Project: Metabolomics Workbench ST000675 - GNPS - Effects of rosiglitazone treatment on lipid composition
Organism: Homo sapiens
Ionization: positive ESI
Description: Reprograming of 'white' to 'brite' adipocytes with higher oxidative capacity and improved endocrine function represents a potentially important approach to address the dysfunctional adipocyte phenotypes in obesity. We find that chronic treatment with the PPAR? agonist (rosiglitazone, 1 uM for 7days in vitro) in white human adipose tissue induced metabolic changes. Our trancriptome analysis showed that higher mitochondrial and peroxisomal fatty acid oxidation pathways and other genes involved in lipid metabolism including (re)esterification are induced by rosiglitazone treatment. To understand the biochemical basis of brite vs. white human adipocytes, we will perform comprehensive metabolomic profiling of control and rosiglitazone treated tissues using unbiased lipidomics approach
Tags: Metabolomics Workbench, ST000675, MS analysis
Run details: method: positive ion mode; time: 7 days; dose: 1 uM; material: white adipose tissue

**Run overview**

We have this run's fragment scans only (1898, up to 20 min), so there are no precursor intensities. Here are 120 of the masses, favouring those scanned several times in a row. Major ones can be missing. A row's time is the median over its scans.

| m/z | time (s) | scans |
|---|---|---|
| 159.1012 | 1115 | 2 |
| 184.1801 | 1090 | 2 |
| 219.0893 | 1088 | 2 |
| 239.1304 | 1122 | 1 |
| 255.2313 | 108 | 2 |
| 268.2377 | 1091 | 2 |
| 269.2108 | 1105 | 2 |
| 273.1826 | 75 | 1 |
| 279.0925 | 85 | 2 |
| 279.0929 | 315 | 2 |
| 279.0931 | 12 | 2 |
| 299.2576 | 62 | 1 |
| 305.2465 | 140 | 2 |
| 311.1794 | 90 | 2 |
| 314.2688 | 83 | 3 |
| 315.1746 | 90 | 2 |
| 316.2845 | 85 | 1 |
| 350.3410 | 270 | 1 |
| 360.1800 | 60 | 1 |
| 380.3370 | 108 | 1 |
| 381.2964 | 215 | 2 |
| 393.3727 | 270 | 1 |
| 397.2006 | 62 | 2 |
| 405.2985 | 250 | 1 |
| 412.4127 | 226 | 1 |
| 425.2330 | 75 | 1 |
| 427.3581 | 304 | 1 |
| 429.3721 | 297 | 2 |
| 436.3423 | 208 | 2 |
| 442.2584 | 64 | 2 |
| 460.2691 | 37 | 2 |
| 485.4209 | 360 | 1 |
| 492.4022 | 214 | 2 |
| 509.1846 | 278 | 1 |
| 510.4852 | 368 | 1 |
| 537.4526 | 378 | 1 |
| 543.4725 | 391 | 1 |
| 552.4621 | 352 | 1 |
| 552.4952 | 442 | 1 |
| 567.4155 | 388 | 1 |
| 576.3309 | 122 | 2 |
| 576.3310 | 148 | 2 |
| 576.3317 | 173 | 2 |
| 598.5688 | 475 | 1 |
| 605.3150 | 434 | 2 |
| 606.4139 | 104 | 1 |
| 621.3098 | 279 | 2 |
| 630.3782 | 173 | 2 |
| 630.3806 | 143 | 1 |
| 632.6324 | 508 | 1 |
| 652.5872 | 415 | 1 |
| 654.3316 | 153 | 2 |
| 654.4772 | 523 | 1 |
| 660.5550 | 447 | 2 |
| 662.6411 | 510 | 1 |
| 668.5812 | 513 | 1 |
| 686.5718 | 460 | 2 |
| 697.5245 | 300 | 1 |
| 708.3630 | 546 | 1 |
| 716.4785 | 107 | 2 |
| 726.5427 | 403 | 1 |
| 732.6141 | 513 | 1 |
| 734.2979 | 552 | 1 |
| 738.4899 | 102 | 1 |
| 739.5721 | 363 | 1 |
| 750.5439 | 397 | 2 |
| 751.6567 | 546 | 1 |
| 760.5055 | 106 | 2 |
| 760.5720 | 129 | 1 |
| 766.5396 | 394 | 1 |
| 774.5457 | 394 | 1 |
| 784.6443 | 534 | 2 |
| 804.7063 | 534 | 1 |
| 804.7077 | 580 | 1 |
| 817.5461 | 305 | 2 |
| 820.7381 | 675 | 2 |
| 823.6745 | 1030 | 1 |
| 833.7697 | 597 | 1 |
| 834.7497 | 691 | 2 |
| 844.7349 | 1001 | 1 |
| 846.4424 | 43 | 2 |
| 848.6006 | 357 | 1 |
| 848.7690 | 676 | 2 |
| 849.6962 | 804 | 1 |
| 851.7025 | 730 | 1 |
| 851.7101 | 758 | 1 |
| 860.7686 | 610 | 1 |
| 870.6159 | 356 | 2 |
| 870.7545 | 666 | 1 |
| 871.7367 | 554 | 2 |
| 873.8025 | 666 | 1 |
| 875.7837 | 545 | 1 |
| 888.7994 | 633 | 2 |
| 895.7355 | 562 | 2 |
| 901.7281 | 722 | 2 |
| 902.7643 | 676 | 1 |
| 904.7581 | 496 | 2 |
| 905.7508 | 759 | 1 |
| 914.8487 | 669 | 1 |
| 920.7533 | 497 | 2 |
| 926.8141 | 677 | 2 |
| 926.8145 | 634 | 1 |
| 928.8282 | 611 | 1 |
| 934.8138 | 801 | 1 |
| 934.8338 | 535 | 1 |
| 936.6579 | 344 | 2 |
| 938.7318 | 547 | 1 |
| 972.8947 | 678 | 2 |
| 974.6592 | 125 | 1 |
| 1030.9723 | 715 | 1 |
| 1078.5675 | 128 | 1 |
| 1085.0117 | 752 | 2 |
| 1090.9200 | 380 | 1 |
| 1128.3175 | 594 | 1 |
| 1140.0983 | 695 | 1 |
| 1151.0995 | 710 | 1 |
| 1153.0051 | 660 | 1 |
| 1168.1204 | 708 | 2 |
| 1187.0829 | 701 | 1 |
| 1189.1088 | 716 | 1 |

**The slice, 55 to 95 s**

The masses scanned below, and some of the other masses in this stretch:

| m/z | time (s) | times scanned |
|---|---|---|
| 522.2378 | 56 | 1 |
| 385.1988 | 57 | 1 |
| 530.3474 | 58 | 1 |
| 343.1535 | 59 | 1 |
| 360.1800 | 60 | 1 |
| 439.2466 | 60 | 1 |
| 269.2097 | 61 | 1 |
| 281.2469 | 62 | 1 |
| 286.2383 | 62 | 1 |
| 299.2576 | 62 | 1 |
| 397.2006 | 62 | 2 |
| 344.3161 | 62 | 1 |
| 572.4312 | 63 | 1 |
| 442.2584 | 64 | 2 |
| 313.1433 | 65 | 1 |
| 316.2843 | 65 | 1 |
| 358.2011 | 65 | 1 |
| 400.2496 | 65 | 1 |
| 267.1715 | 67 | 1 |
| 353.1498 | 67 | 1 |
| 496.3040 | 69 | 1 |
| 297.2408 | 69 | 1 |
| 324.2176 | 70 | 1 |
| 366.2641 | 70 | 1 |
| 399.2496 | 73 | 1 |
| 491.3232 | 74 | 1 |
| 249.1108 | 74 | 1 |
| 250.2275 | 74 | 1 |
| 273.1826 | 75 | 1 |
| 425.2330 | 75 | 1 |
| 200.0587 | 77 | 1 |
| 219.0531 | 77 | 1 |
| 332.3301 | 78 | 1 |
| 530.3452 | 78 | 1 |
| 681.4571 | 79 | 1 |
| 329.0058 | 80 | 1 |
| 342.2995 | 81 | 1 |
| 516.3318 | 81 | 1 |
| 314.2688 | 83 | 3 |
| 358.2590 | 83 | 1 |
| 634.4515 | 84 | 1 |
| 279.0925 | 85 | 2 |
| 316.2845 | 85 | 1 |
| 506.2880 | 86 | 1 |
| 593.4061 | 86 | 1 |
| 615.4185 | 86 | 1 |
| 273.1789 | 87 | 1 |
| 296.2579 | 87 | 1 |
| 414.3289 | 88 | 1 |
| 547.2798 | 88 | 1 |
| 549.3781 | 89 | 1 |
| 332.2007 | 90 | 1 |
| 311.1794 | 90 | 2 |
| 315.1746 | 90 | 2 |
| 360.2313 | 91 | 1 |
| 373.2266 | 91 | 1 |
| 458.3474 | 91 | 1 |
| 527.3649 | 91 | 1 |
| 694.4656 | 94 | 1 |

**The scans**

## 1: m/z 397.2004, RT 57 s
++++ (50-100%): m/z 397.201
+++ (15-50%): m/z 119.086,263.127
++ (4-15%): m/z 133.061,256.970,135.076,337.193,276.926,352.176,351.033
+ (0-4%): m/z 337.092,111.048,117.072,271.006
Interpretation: Ion formula C24H29O5+; adduct and structure open. A better scan would help confirm this.
Fragment ions:
397.201: C24H29O5+ (precursor)
263.127: C15H19O4+ (loss of C9H10O)
119.086: C9H11+
Ranked candidates for C24H30O6 [M+H-H2O]+:
0.17 Dimethyldibenzylidene sorbitol, Cc1ccc(C2OC3COC(c4ccc(C)c(C)c4)OC3C(C(O)CO)O2)cc1C
0.06 Cc1ccc(C)c(C2OC3COC(c4cc(C)ccc4C)OC3C(C(O)CO)O2)c1
0.77 something else

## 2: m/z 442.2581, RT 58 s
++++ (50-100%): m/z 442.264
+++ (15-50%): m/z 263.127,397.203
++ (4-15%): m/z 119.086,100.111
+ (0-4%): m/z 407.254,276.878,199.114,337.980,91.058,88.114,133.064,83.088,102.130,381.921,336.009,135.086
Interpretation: Ranked ion formulas (unconfirmed): C26H36NO5+ 0.37. Precursor loses C2H7N to 397.203. By mass alone: 119.086 C9H11+.

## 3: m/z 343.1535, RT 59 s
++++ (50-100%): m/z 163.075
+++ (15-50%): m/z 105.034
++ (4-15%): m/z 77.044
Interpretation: Tentatively Di(propylene glycol) dibenzoate, CC(COCC(C)OC(=O)c1ccccc1)OC(=O)c1ccccc1 (C20H22O5, [M+H]+).
Fragment ions:
163.075: C10H11O2+ (loss of C10H12O3)
105.034: C7H5O+
Ranked candidates for C20H22O5 [M+H]+:
0.69 Di(propylene glycol) dibenzoate, CC(COCC(C)OC(=O)c1ccccc1)OC(=O)c1ccccc1
0.09 2-(2-benzoyloxypropoxy)propyl benzoate, CC(COC(=O)c1ccccc1)OCC(C)OC(=O)c1ccccc1
0.08 3-(3-benzoyloxypropoxy)propyl benzoate, O=C(OCCCOCCCOC(=O)c1ccccc1)c1ccccc1
0.08 2-(1-benzoyloxypropan-2-yloxy)propyl benzoate, CC(COC(=O)c1ccccc1)OC(C)COC(=O)c1ccccc1
0.06 something else

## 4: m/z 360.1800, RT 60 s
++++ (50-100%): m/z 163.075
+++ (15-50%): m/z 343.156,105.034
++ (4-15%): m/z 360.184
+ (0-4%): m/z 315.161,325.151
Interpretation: Comes out with scan 3, and the two masses fit one molecule, C20H22O5, as [M+H]+ there and [M+NH4]+ here. [M+NH4]+ of C20H22O5; a weak lead is Di(propylene glycol) dibenzoate, CC(COCC(C)OC(=O)c1ccccc1)OC(=O)c1ccccc1 or something close to it.
Fragment ions:
360.184: C20H26NO5+ (precursor)
343.156: C20H23O5+ (loss of NH3)
163.075: C10H11O2+ (loss of C10H15NO3)
105.034: C7H5O+
Ranked candidates for C20H22O5 [M+NH4]+:
0.40 Di(propylene glycol) dibenzoate, CC(COCC(C)OC(=O)c1ccccc1)OC(=O)c1ccccc1
0.08 3-(3-benzoyloxypropoxy)propyl benzoate, O=C(OCCCOCCCOC(=O)c1ccccc1)c1ccccc1
0.04 2-(2-benzoyloxypropoxy)propyl benzoate, CC(COC(=O)c1ccccc1)OCC(C)OC(=O)c1ccccc1
0.03 2-(1-benzoyloxypropan-2-yloxy)propyl benzoate, CC(COC(=O)c1ccccc1)OC(C)COC(=O)c1ccccc1
0.45 something else

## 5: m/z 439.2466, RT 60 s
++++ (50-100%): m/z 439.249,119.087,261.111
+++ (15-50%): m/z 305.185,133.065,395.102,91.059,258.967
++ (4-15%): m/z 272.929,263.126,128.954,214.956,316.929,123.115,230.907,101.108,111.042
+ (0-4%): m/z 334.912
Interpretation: By mass alone: 119.087 C9H11+, 101.108 C5H13N2+.

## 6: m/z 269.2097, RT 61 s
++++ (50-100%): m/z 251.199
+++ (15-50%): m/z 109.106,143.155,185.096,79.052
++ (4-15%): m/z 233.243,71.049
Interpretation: Best ion formula, uncertain: C16H29O3+. Another ion of the same compound would help confirm this.

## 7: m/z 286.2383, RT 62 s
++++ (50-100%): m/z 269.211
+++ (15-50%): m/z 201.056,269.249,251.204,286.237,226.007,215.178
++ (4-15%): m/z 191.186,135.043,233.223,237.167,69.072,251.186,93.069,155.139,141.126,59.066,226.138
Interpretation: Best ion formula, uncertain: C16H32NO3+.

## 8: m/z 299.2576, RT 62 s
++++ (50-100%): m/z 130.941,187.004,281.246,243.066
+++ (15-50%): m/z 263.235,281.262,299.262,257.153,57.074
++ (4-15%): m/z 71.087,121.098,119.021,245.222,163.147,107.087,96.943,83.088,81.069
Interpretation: Ion formula C18H35O3+; adduct and structure open. A better scan would help confirm this.

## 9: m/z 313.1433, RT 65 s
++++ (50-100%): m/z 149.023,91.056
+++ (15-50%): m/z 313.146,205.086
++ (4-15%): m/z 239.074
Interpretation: [M+H]+ of C19H20O4; probably Benzyl butyl phthalate, CCCCOC(=O)c1ccccc1C(=O)OCc1ccccc1 or a near isomer.
Fragment ions:
313.146: C19H21O4+ (precursor)
205.086: C12H13O3+ (loss of C7H8O)
149.023: C8H5O3+ (loss of C11H16O)
Ranked candidates for C19H20O4 [M+H]+:
0.45 Benzyl butyl phthalate, CCCCOC(=O)c1ccccc1C(=O)OCc1ccccc1
0.55 something else

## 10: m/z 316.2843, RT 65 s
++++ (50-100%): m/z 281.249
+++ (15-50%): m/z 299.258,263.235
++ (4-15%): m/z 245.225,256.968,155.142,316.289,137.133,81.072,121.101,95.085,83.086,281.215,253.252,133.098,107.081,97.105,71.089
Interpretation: Best ion formula, uncertain: C18H38NO3+. Another ion of the same compound would help confirm this.
Fragment ions:
316.289: C18H38NO3+ (precursor)
299.258: C18H35O3+ (loss of NH3)
281.249: C18H33O2+ (loss of H2O + NH3)
253.252: C17H33O+ (loss of CH5NO2)
137.133: C10H17+
121.101: C9H13+
95.085: C7H11+
83.086: C6H11+

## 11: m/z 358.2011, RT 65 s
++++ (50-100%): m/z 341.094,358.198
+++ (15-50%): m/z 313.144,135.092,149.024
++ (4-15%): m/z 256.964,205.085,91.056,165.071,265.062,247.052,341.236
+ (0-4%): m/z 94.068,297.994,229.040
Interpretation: Precursor loses C2H7N to 313.144. By mass alone: 135.092 C8H11N2+.

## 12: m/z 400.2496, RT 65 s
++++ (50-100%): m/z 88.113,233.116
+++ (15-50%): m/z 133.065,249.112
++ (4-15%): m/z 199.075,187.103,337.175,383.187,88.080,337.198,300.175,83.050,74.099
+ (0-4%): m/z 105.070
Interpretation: Ranked ion formulas (unconfirmed): C24H34NO4+ 0.27. By mass alone: 88.113 C5H14N+.

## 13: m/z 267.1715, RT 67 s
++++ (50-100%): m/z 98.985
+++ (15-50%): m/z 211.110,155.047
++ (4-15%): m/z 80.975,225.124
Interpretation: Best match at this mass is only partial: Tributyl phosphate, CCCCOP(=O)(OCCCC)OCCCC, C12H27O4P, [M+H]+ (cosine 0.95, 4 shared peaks). Ranked ion formulas (unconfirmed): C12H28O4P+ 0.58; C17H24NaO+ 0.10. The first would be C12H27O4P as [M+H]+. Under C12H28O4P+: fragments: 225.124 C9H22O4P+, 211.110 C8H20O4P+, 155.047 C4H12O4P+, 98.985 H4O4P+. Precursor loses C4H8 to 211.110.

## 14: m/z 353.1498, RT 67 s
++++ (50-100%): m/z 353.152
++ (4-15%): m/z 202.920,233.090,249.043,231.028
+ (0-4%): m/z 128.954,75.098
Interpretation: Best ion formula, uncertain: C20H21N2O4+.

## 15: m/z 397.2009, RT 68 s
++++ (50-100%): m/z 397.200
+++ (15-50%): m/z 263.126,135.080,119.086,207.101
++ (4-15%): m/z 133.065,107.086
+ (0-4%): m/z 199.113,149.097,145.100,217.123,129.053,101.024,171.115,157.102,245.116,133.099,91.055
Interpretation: Best ion formula, uncertain: C24H29O5+.
Fragment ions:
397.200: C24H29O5+ (precursor)
263.126: C15H19O4+ (loss of C9H10O)
245.116: C15H17O3+ (loss of C9H12O2)
217.123: C14H17O2+ (loss of C10H12O3)
207.101: C12H15O3+ (loss of C12H14O2)
199.113: C14H15O+ (loss of C10H14O4)
157.102: C12H13+
149.097: C10H13O+
135.080: C9H11O+
133.065: C9H9O+
119.086: C9H11+
107.086: C8H11+
101.024: C4H5O3+
91.055: C7H7+
Ranked candidates for C24H30O6 [M+H-H2O]+:
0.10 Dimethyldibenzylidene sorbitol, Cc1ccc(C2OC3COC(c4ccc(C)c(C)c4)OC3C(C(O)CO)O2)cc1C
0.03 Cc1cc(C)cc(C2OC3COC(c4cc(C)cc(C)c4)OC3C(C(O)CO)O2)c1
0.87 something else

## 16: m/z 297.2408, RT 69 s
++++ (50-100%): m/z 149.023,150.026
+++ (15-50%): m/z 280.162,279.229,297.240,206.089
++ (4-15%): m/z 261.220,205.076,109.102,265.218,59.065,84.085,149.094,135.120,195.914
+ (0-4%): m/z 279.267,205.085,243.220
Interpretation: Best ion formula, uncertain: C18H33O3+. A better scan would help confirm this.

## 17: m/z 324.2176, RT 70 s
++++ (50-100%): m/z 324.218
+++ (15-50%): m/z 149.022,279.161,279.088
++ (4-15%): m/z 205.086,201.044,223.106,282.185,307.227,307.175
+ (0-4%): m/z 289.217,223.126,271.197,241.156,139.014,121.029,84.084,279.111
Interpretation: Best ion formula, uncertain: C18H30NO4+. This spectrum alone may not be enough to confirm it.

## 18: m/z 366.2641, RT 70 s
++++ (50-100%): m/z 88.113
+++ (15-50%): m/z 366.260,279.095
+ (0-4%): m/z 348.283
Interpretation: Ranked ion formulas (unconfirmed): C21H36NO4+ 0.60. By mass alone: 88.113 C5H14N+.

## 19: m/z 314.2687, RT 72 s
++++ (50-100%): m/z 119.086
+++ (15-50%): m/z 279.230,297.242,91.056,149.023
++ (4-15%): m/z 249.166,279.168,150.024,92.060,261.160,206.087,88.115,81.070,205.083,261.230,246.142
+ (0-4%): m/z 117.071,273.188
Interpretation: Ion formula C18H36NO3+; adduct and structure open. A better scan would help confirm this.
Fragment ions:
297.242: C18H33O3+ (loss of NH3)
119.086: C9H11+
81.070: C6H9+
Ranked candidates for C18H32O3 [M+NH4]+:
0.05 3-oxo-2-pentyl-cyclopentaneoctanoic acid, CCCCCC1C(=O)CCC1CCCCCCCC(=O)O
0.03 Rhizobialide, CCCCCCC(=O)CCCCCCCC1CCC(=O)O1
0.92 something else

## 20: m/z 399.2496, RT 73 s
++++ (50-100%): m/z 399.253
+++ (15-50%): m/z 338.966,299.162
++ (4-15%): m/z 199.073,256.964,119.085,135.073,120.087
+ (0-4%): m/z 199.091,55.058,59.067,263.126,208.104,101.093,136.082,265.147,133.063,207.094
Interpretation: Ion formula C18H40O7P+; adduct and structure open.

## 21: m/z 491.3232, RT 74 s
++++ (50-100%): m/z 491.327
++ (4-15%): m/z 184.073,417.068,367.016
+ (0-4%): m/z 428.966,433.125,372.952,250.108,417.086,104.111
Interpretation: A weak lead: SM 19:2;O2, C24H47N2O6P, [M+H]+.

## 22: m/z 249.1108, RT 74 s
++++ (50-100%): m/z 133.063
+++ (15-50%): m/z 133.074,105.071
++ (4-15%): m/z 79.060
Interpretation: Ion formula C14H17O4+; adduct and structure open. A better scan would help confirm this. Some main peaks are unassigned, so the spectrum may be mixed.

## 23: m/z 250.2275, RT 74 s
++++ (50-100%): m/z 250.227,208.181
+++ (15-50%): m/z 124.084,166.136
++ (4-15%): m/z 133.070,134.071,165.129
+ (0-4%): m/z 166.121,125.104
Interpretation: Best ion formula, uncertain: C15H28N3+. A better scan would help confirm this.

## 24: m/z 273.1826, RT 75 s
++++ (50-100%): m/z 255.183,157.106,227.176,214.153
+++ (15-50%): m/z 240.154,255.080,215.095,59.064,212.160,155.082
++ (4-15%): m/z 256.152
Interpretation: Best ion formula, uncertain: C18H25O2+. A better scan would help confirm this.

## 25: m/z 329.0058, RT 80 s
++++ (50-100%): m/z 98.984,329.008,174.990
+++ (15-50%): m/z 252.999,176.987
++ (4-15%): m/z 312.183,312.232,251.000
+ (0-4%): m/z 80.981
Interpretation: Ranked ion formulas (unconfirmed): C9H12N2NaO6P2+ 0.12.

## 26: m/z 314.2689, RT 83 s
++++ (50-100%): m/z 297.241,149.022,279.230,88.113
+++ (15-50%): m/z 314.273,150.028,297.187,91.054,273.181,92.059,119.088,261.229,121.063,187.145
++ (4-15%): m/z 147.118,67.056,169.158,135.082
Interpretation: Best ion formula, uncertain: C18H36NO3+. A better scan would help confirm this.

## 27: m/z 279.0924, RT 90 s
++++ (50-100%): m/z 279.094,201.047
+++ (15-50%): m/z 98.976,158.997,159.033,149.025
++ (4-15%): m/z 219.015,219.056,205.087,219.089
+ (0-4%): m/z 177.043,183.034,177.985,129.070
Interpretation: [M+H]+ of C18H15OP: Triphenylphosphine oxide, O=P(c1ccccc1)(c1ccccc1)c1ccccc1, or an isomer much like it.

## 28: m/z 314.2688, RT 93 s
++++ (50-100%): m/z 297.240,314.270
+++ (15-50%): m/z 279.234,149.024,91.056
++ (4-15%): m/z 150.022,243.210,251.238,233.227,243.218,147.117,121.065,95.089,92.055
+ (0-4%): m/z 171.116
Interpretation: Ion formula C18H36NO3+; adduct and structure open. A better scan would help confirm this.

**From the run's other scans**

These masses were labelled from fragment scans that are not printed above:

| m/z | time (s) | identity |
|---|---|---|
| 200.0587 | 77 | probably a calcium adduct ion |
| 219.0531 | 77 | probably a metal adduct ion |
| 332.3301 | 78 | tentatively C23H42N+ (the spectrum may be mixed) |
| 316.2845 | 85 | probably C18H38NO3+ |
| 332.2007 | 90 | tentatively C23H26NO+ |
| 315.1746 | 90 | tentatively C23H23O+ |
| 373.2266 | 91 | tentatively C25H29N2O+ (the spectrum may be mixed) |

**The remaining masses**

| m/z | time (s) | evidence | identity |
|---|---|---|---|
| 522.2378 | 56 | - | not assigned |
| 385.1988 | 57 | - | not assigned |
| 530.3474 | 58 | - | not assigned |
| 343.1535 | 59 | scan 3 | tentatively Di(propylene glycol) dibenzoate, C20H22O5 [M+H]+, usually a lab contaminant |
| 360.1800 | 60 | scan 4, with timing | probably [M+NH4]+ of the molecule that gives 343.1535 (tentatively Di(propylene glycol) dibenzoate), usually a lab contaminant |
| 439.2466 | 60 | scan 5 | not assigned |
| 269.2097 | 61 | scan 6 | tentatively C16H29O3+ |
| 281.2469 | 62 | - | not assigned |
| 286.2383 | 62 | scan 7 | tentatively C16H32NO3+ |
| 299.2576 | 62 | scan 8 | probably C18H35O3+ |
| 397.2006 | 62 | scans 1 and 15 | probably C24H29O5+ |
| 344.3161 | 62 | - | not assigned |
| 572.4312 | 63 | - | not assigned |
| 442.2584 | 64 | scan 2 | not assigned |
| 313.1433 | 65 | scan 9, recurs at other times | likely Benzyl butyl phthalate or an isomer, C19H20O4 [M+H]+, usually a lab contaminant (perhaps background, or a peak's tail) |
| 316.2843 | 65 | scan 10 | tentatively C18H38NO3+ |
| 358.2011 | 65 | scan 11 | not assigned |
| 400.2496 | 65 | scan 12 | not assigned |
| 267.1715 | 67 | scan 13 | not assigned |
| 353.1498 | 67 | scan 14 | tentatively C20H21N2O4+ |
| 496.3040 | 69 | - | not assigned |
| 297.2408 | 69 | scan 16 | tentatively C18H33O3+ |
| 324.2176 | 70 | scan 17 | tentatively C18H30NO4+ |
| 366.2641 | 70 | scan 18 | not assigned |
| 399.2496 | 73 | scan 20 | probably C18H40O7P+ |
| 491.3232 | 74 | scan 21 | tentatively SM 19:2;O2, C24H47N2O6P [M+H]+ |
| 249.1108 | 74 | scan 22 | probably C14H17O4+ (the spectrum may be mixed) |
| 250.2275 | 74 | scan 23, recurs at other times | tentatively C15H28N3+ (perhaps background, or a peak's tail) |
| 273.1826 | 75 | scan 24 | tentatively C18H25O2+ |
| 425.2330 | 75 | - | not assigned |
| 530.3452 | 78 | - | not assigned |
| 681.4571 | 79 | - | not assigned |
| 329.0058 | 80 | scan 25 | not assigned |
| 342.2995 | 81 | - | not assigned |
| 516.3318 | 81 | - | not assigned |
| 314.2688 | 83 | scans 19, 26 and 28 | probably C18H36NO3+ |
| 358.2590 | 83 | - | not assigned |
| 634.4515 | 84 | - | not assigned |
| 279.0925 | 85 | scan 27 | likely Triphenylphosphine oxide or an isomer, C18H15OP [M+H]+, usually a lab contaminant |
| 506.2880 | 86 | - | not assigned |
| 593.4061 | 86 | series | likely an ethoxylated polymer, in a series 44.026 Da apart in neutral mass |
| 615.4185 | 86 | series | likely an ethoxylated polymer, in a series 44.026 Da apart in neutral mass |
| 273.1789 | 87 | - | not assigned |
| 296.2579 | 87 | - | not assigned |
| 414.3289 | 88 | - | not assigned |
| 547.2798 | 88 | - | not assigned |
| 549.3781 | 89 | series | likely an ethoxylated polymer, in a series 44.026 Da apart in neutral mass |
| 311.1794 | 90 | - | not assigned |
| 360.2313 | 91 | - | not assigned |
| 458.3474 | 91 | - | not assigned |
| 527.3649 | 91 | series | likely an ethoxylated polymer, in a series 44.026 Da apart in neutral mass |
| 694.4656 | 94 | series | likely an ethoxylated polymer, in a series 44.026 Da apart in neutral mass |

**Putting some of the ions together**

- At 59 s, 2 masses probably come from one molecule, tentatively Di(propylene glycol) dibenzoate (C20H22O5), usually a lab contaminant: 343.1535 [M+H]+ and 360.1800 [M+NH4]+.